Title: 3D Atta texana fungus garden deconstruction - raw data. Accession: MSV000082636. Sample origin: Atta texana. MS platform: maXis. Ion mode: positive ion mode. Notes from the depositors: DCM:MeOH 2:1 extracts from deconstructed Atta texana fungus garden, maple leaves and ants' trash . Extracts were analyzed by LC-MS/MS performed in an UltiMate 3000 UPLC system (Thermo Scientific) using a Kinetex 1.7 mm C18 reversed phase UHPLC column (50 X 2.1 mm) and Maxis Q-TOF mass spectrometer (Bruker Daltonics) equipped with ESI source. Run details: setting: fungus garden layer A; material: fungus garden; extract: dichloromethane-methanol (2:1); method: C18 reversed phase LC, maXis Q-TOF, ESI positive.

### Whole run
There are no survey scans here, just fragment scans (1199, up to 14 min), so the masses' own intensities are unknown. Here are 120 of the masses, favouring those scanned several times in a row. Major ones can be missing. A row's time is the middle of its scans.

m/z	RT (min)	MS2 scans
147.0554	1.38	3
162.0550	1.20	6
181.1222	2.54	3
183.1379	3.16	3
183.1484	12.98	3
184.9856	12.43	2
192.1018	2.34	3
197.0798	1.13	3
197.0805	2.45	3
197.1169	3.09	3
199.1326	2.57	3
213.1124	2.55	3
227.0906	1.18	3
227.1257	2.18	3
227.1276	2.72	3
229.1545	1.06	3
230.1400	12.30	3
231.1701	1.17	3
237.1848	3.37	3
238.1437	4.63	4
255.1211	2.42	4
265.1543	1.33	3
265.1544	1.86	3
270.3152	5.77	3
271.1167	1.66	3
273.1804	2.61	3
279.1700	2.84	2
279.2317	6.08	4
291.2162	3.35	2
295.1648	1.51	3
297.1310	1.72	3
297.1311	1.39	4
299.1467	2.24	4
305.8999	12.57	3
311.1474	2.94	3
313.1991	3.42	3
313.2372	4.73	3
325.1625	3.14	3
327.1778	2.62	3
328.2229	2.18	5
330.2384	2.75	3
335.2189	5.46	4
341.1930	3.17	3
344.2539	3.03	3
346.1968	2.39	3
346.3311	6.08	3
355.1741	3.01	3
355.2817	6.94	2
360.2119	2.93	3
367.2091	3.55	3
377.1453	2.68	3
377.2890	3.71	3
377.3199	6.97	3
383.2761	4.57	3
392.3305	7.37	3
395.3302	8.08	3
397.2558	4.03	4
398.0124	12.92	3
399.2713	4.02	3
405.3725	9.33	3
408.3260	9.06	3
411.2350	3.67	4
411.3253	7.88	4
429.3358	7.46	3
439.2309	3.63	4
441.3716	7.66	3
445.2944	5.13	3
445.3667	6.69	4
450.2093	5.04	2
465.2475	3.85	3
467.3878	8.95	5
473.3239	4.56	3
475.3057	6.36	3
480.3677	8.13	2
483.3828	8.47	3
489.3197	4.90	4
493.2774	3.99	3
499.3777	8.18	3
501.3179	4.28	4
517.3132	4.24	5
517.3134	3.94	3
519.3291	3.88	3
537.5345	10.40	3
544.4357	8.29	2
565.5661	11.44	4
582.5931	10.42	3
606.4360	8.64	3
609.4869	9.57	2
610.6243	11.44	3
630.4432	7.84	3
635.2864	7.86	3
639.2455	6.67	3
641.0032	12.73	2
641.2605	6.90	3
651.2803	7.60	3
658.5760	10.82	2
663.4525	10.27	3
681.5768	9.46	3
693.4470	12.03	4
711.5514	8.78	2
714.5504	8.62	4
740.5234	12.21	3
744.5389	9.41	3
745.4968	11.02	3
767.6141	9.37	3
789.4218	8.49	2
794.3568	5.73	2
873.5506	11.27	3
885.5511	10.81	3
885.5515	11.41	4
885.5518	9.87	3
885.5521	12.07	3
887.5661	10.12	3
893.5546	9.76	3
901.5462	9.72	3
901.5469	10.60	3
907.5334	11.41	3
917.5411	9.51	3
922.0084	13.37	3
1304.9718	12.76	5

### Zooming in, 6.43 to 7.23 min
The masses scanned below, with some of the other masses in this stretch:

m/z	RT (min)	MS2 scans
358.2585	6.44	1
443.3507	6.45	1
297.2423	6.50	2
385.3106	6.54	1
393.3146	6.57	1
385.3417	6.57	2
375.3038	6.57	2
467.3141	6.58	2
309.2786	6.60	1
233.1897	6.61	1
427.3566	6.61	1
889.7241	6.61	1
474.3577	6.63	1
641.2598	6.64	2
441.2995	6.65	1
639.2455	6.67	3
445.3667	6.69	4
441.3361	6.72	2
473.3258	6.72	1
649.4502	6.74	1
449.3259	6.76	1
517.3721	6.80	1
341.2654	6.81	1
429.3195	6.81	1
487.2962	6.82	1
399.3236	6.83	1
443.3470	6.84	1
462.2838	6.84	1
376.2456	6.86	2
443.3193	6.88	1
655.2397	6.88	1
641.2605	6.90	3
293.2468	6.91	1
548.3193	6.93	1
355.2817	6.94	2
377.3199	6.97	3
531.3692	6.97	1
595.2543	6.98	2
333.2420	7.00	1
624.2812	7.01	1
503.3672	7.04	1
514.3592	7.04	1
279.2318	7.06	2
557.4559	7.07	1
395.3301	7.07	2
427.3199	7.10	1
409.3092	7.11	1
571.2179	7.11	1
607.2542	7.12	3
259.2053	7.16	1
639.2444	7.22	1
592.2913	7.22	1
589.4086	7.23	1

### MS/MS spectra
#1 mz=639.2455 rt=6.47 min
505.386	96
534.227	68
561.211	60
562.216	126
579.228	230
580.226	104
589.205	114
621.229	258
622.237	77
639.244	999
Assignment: Fragments: 589.205 C34H29N4O6+, 562.216 C30H32N3O8+, 534.227 C34H32NO5+. Tentative composition C35H35N4O8+. Class: Tetrapyrroles and derivatives.
Ranked candidates for C35H34N4O8 [M+H]+: C=Cc1c(C)c2cc3nc(c4c5[nH]c(cc6nc(cc1[nH]2)C(C)(O)C6(O)CC)c(C)c5C(=O)C4(O)C(=O)OC)C(C=CC(=O)O)=C3C (in silico): 8% | CCC1=C(C)c2cc3[nH]c(cc4nc(c5c6[nH]c(cc1n2)c(C)c6C(=O)C5(O)C(=O)OC)C(C=CC(=O)O)=C4C)c(C)c3C(O)CO (in silico): 7% | something else: 85%

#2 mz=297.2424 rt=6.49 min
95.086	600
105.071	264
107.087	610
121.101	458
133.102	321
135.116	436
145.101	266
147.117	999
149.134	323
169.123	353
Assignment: Fragments: 169.123 C10H17O2+, 147.117 C11H15+, 135.116 C10H15+, 95.086 C7H11+. Ion C18H33O3+, likely [M+H]+ of C18H32O3; structure open.

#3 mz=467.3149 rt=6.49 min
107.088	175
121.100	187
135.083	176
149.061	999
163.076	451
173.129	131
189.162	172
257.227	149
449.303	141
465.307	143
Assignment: Tentative composition C30H43O4+. This scan alone may not settle the call.

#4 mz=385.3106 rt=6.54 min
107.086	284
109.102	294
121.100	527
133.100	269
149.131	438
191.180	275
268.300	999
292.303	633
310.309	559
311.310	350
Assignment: Assigned product ions: 109.102 C8H13+, 107.086 C8H11+. Tentative composition C26H41O2+. Some main peaks are unassigned, so the spectrum may be mixed.

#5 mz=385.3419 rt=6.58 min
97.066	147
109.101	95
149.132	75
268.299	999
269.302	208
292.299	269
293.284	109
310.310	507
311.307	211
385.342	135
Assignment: Neutral losses: C2H5NO2 to 310.310. Tentative composition C22H45N2O3+. This scan alone may not settle the call.

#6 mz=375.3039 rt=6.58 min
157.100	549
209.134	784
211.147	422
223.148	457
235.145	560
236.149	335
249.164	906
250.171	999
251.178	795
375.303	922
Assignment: Ion formula C28H39+; adduct and structure open. This scan alone may not settle the call.

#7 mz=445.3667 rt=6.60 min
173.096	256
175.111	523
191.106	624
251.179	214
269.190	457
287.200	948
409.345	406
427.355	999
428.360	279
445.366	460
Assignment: Fragments: 427.355 C29H47O2+, 409.345 C29H45O+, 287.200 C19H27O2+, 191.106 C12H15O2+, 175.111 C12H15O+, 173.096 C12H13O+. Ion formula C29H49O3+; adduct and structure open. Class: Steroids and steroid derivatives.

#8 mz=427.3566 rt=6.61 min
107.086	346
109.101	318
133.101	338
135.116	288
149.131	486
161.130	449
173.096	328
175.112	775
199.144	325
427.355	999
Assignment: Fragment formulas: 175.112 C12H15O+, 173.096 C12H13O+, 135.116 C10H15+, 109.101 C8H13+, 107.086 C8H11+. Ion formula C29H47O2+; adduct and structure open. Class: Steroids and steroid derivatives.

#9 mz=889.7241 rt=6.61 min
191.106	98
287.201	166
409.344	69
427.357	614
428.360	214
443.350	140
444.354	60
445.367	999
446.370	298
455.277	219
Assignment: Assigned ions: 455.277 C28H39O5+, 445.367 C29H49O3+, 427.357 C29H47O2+. Ion formula C58H97O6+; adduct and structure open. Class: Steroids and steroid derivatives.

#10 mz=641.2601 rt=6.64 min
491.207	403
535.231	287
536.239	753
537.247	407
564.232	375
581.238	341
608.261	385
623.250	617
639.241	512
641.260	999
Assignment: Neutral losses: H2O to 623.250, C2H4O2 to 581.238. Ion formula C35H37N4O8+; adduct and structure open. This scan alone may not settle the call.

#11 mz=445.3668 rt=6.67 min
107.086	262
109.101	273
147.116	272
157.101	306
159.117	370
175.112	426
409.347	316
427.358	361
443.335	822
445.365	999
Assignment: Neutral losses: H2O to 427.358, 2 H2O to 409.347. Fragments: 427.358 C29H47O2+, 409.347 C29H45O+, 175.112 C12H15O+, 159.117 C12H15+, 157.101 C12H13+, 109.101 C8H13+. Ion C29H49O3+, likely [M+H]+ of C29H48O3; structure open. Class: Steroids and steroid derivatives.

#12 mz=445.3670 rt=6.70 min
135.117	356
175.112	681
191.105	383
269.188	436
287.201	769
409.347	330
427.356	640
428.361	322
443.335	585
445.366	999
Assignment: Neutral losses: H2O to 427.356, 2 H2O to 409.347. Peaks explained: 287.201 C19H27O2+, 175.112 C12H15O+. Ion C29H49O3+, likely [M+H]+ of C29H48O3; structure open. Class: Steroids and steroid derivatives.

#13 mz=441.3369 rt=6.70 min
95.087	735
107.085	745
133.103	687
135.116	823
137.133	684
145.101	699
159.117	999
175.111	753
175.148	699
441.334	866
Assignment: Ion formula C29H45O3+; adduct and structure open. This scan alone may not settle the call.

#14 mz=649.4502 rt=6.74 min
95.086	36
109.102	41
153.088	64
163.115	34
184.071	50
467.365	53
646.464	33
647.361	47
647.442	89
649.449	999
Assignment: Small ions: 109.102 C8H13+. Formula: undetermined. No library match.

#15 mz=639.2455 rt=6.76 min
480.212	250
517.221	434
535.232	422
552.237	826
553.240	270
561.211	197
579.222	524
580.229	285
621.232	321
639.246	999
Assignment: Fragments: 621.232 C35H33N4O7+, 579.222 C33H31N4O6+, 561.211 C33H29N4O5+, 552.237 C34H34NO6+, 480.212 C26H30N3O6+. Ion C35H35N4O8+, likely [M+H]+ of C35H34N4O8; structure open. Class: Tetrapyrroles and derivatives.

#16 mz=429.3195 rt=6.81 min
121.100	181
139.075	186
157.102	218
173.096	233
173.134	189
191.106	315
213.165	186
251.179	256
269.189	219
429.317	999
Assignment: Small ions: 157.102 C12H13+. Formula: undetermined. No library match.

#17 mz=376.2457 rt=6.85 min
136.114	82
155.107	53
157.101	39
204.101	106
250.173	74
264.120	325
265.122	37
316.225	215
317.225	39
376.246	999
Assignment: Neutral losses: C2H4O2 to 316.225. Fragment formulas: 316.225 C18H31NNaO2+, 264.120 C12H19NNaO4+, 204.101 C12H14NO2+. Tentative composition C20H35NNaO4+.

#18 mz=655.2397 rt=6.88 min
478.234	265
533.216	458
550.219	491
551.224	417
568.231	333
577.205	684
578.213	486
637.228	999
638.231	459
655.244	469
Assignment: Neutral losses: H2O to 637.228. Assigned product ions: 637.228 C35H33N4O8+, 578.213 C30H32N3O9+. Tentative composition C35H35N4O9+.

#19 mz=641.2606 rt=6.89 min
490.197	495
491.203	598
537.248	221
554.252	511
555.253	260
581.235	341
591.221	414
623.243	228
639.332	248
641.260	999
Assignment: Assigned ions: 554.252 C34H36NO6+, 490.197 C27H28N3O6+. Tentative composition C35H37N4O8+. Class: Tetrapyrroles and derivatives.

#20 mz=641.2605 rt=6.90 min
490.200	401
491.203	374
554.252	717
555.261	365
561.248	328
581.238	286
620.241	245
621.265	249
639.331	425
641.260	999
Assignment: Neutral losses: C2H4O2 to 581.238, C3H2O3 to 555.261. Tentative composition C35H37N4O8+. Class: Tetrapyrroles and derivatives.

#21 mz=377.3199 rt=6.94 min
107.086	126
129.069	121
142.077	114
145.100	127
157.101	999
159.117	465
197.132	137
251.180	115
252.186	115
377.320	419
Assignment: Assigned ions: 159.117 C12H15+, 157.101 C12H13+. Tentative composition C28H41+.

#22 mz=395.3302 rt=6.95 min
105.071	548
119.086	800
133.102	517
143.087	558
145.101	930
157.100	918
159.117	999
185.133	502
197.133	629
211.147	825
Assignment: Ion formula C28H43O+; adduct and structure open. Class: Steroids and steroid derivatives. This scan alone may not settle the call.
Ranked candidates: Cerevisterol, CC(C)C(C)C=CC(C)C1CCC2C3=CC(O)C4(O)CC(O)CCC4(C)C3CCC21C as [M+H-2H2O]+: 28% | ergosta-5,7,22,24(28)-tetraen-3beta-ol, C=C(C=CC(C)C1CCC2C3=CC=C4CC(O)CCC4(C)C3CCC21C)C(C)C as [M+H]+: 13% | 2beta,3beta,12alpha-trihydroxyergosta-7,22-diene, CC(C)C(C)C=CC(C)C1CCC2C3=CCC4CC(O)C(O)CC4(C)C3CC(O)C21C as [M+H-2H2O]+: 6% | something else: 53%

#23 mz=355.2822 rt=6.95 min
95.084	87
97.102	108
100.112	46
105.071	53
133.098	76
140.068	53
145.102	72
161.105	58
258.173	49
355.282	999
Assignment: Tentative composition C21H39O4+. This scan alone may not settle the call.

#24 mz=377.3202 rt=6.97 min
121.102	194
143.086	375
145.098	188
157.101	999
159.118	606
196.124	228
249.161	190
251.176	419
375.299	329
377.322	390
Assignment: Tentative composition C28H41+. This scan alone may not settle the call.

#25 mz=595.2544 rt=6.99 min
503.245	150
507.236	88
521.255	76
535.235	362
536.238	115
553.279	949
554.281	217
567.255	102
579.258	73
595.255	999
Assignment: Neutral losses: C2H4O2 to 535.235. Fragments: 535.235 C32H31N4O4+, 521.255 C32H33N4O3+. Ion C34H35N4O6+, likely [M+H]+ of C34H34N4O6; structure open.

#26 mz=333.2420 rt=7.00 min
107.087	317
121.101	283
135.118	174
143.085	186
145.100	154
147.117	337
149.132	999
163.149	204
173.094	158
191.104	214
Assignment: Fragments: 149.132 C11H17+, 147.117 C11H15+, 143.085 C11H11+, 135.118 C10H15+. Ion C21H33O3+, likely [M+H]+ of C21H32O3; structure open.
Ranked candidates for C21H32O3 [M+H]+: Demethylincisterol A3, CC(C)C(C)C=CC(C)C1CCC2C3=CC(=O)OC3(O)CCC21C: 24% | Camphosterol A, CC(C=CC(C)C1CCC2C3=CC(=O)OC3CCC21C)C(C)CO: 5% | something else: 71%

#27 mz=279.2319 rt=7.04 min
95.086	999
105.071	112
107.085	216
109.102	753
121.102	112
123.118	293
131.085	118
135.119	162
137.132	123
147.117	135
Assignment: Ion formula C18H31O2+; adduct and structure open. This scan alone may not settle the call.

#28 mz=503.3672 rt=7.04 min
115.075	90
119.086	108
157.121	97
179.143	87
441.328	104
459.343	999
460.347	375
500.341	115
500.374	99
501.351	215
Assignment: Small ions: 119.086 C9H11+, 115.075 C6H11O2+. Formula: undetermined. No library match.

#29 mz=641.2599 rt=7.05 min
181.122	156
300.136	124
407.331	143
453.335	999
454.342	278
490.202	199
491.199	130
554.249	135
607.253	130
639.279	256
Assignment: Tentative composition C35H37N4O8+. This scan alone may not settle the call. Some main peaks are unassigned, so the spectrum may be mixed.

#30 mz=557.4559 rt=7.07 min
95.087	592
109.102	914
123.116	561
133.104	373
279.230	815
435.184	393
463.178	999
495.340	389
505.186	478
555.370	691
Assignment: Assigned ions: 123.116 C9H15+, 109.102 C8H13+. Tentative composition C36H61O4+. Some main peaks are unassigned, so the spectrum may be mixed.

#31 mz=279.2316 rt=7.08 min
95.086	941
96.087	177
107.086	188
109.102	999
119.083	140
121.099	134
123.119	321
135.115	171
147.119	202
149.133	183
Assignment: Peaks explained: 109.102 C8H13+, 95.086 C7H11+. Ion formula C18H31O2+; adduct and structure open.

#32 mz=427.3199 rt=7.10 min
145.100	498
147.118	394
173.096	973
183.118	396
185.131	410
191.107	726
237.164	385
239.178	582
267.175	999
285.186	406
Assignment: Tentative composition C28H43O3+. This scan alone may not settle the call.

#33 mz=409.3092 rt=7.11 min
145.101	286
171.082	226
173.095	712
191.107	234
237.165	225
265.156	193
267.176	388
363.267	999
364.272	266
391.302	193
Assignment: Neutral losses: C2H6O to 363.267. Ion formula C28H41O2+; adduct and structure open. This scan alone may not settle the call.
Ranked candidates for C28H40O2 [M+H]+: Ganodermaside B, CC(C)C(C)C=CC(C)C1CC(O)C2=C3C=CC4=CC(=O)CCC4(C)C3CCC21C: 13% | CC(C)C(C)C=CC(C)C1CCC2=C3C=CC4=CC(=O)CCC4(C)C3(O)CCC21C: 8% | something else: 79%

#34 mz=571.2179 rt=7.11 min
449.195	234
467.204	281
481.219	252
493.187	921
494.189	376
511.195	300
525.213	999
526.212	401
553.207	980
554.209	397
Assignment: Neutral losses: H2O to 553.207, CH2O2 to 525.213. Tentative formulas, best first: C26H34F3N4O5S+, score 0.11. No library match.

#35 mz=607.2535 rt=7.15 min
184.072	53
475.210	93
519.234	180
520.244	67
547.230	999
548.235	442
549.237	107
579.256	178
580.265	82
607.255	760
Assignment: Tentative composition C35H35N4O6+. This scan alone may not settle the call.

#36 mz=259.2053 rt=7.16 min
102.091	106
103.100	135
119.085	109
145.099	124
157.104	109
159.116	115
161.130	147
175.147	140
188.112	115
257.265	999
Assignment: Fragment formulas: 175.147 C13H19+, 159.116 C12H15+, 119.085 C9H11+. Tentative composition C18H27O+. Some main peaks are unassigned, so the spectrum may be mixed.

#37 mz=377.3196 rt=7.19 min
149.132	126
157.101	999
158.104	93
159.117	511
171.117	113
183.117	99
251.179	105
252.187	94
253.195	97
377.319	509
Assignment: Fragment formulas: 251.179 C19H23+, 183.117 C14H15+, 171.117 C13H15+, 159.117 C12H15+, 157.101 C12H13+, 149.132 C11H17+. Tentative composition C28H41+.

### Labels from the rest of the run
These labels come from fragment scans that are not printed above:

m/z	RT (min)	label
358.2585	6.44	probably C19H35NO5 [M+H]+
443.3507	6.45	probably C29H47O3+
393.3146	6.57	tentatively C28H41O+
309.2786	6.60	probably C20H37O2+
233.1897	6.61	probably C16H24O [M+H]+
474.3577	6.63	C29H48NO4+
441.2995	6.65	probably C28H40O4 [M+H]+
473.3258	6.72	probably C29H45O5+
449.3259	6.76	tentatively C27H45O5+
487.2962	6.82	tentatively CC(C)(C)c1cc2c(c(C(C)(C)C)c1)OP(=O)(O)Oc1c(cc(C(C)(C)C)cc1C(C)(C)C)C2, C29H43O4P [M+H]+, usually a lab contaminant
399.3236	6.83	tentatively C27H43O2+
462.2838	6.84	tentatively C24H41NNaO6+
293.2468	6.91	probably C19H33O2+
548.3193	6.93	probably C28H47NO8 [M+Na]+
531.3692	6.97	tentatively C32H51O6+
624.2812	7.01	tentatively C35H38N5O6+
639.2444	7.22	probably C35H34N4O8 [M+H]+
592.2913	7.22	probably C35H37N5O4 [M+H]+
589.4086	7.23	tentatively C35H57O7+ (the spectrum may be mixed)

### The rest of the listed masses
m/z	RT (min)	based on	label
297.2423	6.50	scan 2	probably C18H32O3 [M+H]+
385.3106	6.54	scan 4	tentatively C26H41O2+ (the spectrum may be mixed)
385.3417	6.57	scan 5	tentatively C22H45N2O3+
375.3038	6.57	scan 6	probably C28H39+
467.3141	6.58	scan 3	tentatively C30H43O4+
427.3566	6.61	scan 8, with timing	probably [M+H-H2O]+ of the molecule that gives 445.3667 (C29H48O3)
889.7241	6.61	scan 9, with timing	probably [2M+H]+ of the molecule that gives 445.3667 (C29H48O3)
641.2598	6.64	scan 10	probably C35H37N4O8+
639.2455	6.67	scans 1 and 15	probably C35H34N4O8 [M+H]+
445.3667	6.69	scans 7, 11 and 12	probably C29H48O3 [M+H]+
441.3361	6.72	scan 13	probably C29H45O3+
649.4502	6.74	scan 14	unknown
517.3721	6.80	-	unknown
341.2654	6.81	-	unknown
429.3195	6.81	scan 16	unknown
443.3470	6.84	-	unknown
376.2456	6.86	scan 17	tentatively C20H35NNaO4+
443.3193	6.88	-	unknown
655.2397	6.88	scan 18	tentatively C35H35N4O9+
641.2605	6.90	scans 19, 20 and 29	tentatively C35H37N4O8+
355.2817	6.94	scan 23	tentatively C21H39O4+
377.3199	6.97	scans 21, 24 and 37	tentatively C28H41+
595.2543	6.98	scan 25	probably C34H34N4O6 [M+H]+
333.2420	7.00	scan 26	probably C21H32O3 [M+H]+
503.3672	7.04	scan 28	unknown
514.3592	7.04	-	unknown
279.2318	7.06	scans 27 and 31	probably C18H31O2+
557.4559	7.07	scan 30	tentatively C36H61O4+ (the spectrum may be mixed)
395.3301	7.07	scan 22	probably C28H43O+
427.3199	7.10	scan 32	tentatively C28H43O3+
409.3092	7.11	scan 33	probably C28H41O2+
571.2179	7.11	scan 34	unknown
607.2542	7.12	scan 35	tentatively C35H35N4O6+
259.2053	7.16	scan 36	tentatively C18H27O+ (the spectrum may be mixed)

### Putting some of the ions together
- At 6.69 min, 3 masses probably come from one molecule, C29H48O3: 445.3667 [M+H]+, 427.3566 [M+H-H2O]+ and 889.7241 [2M+H]+.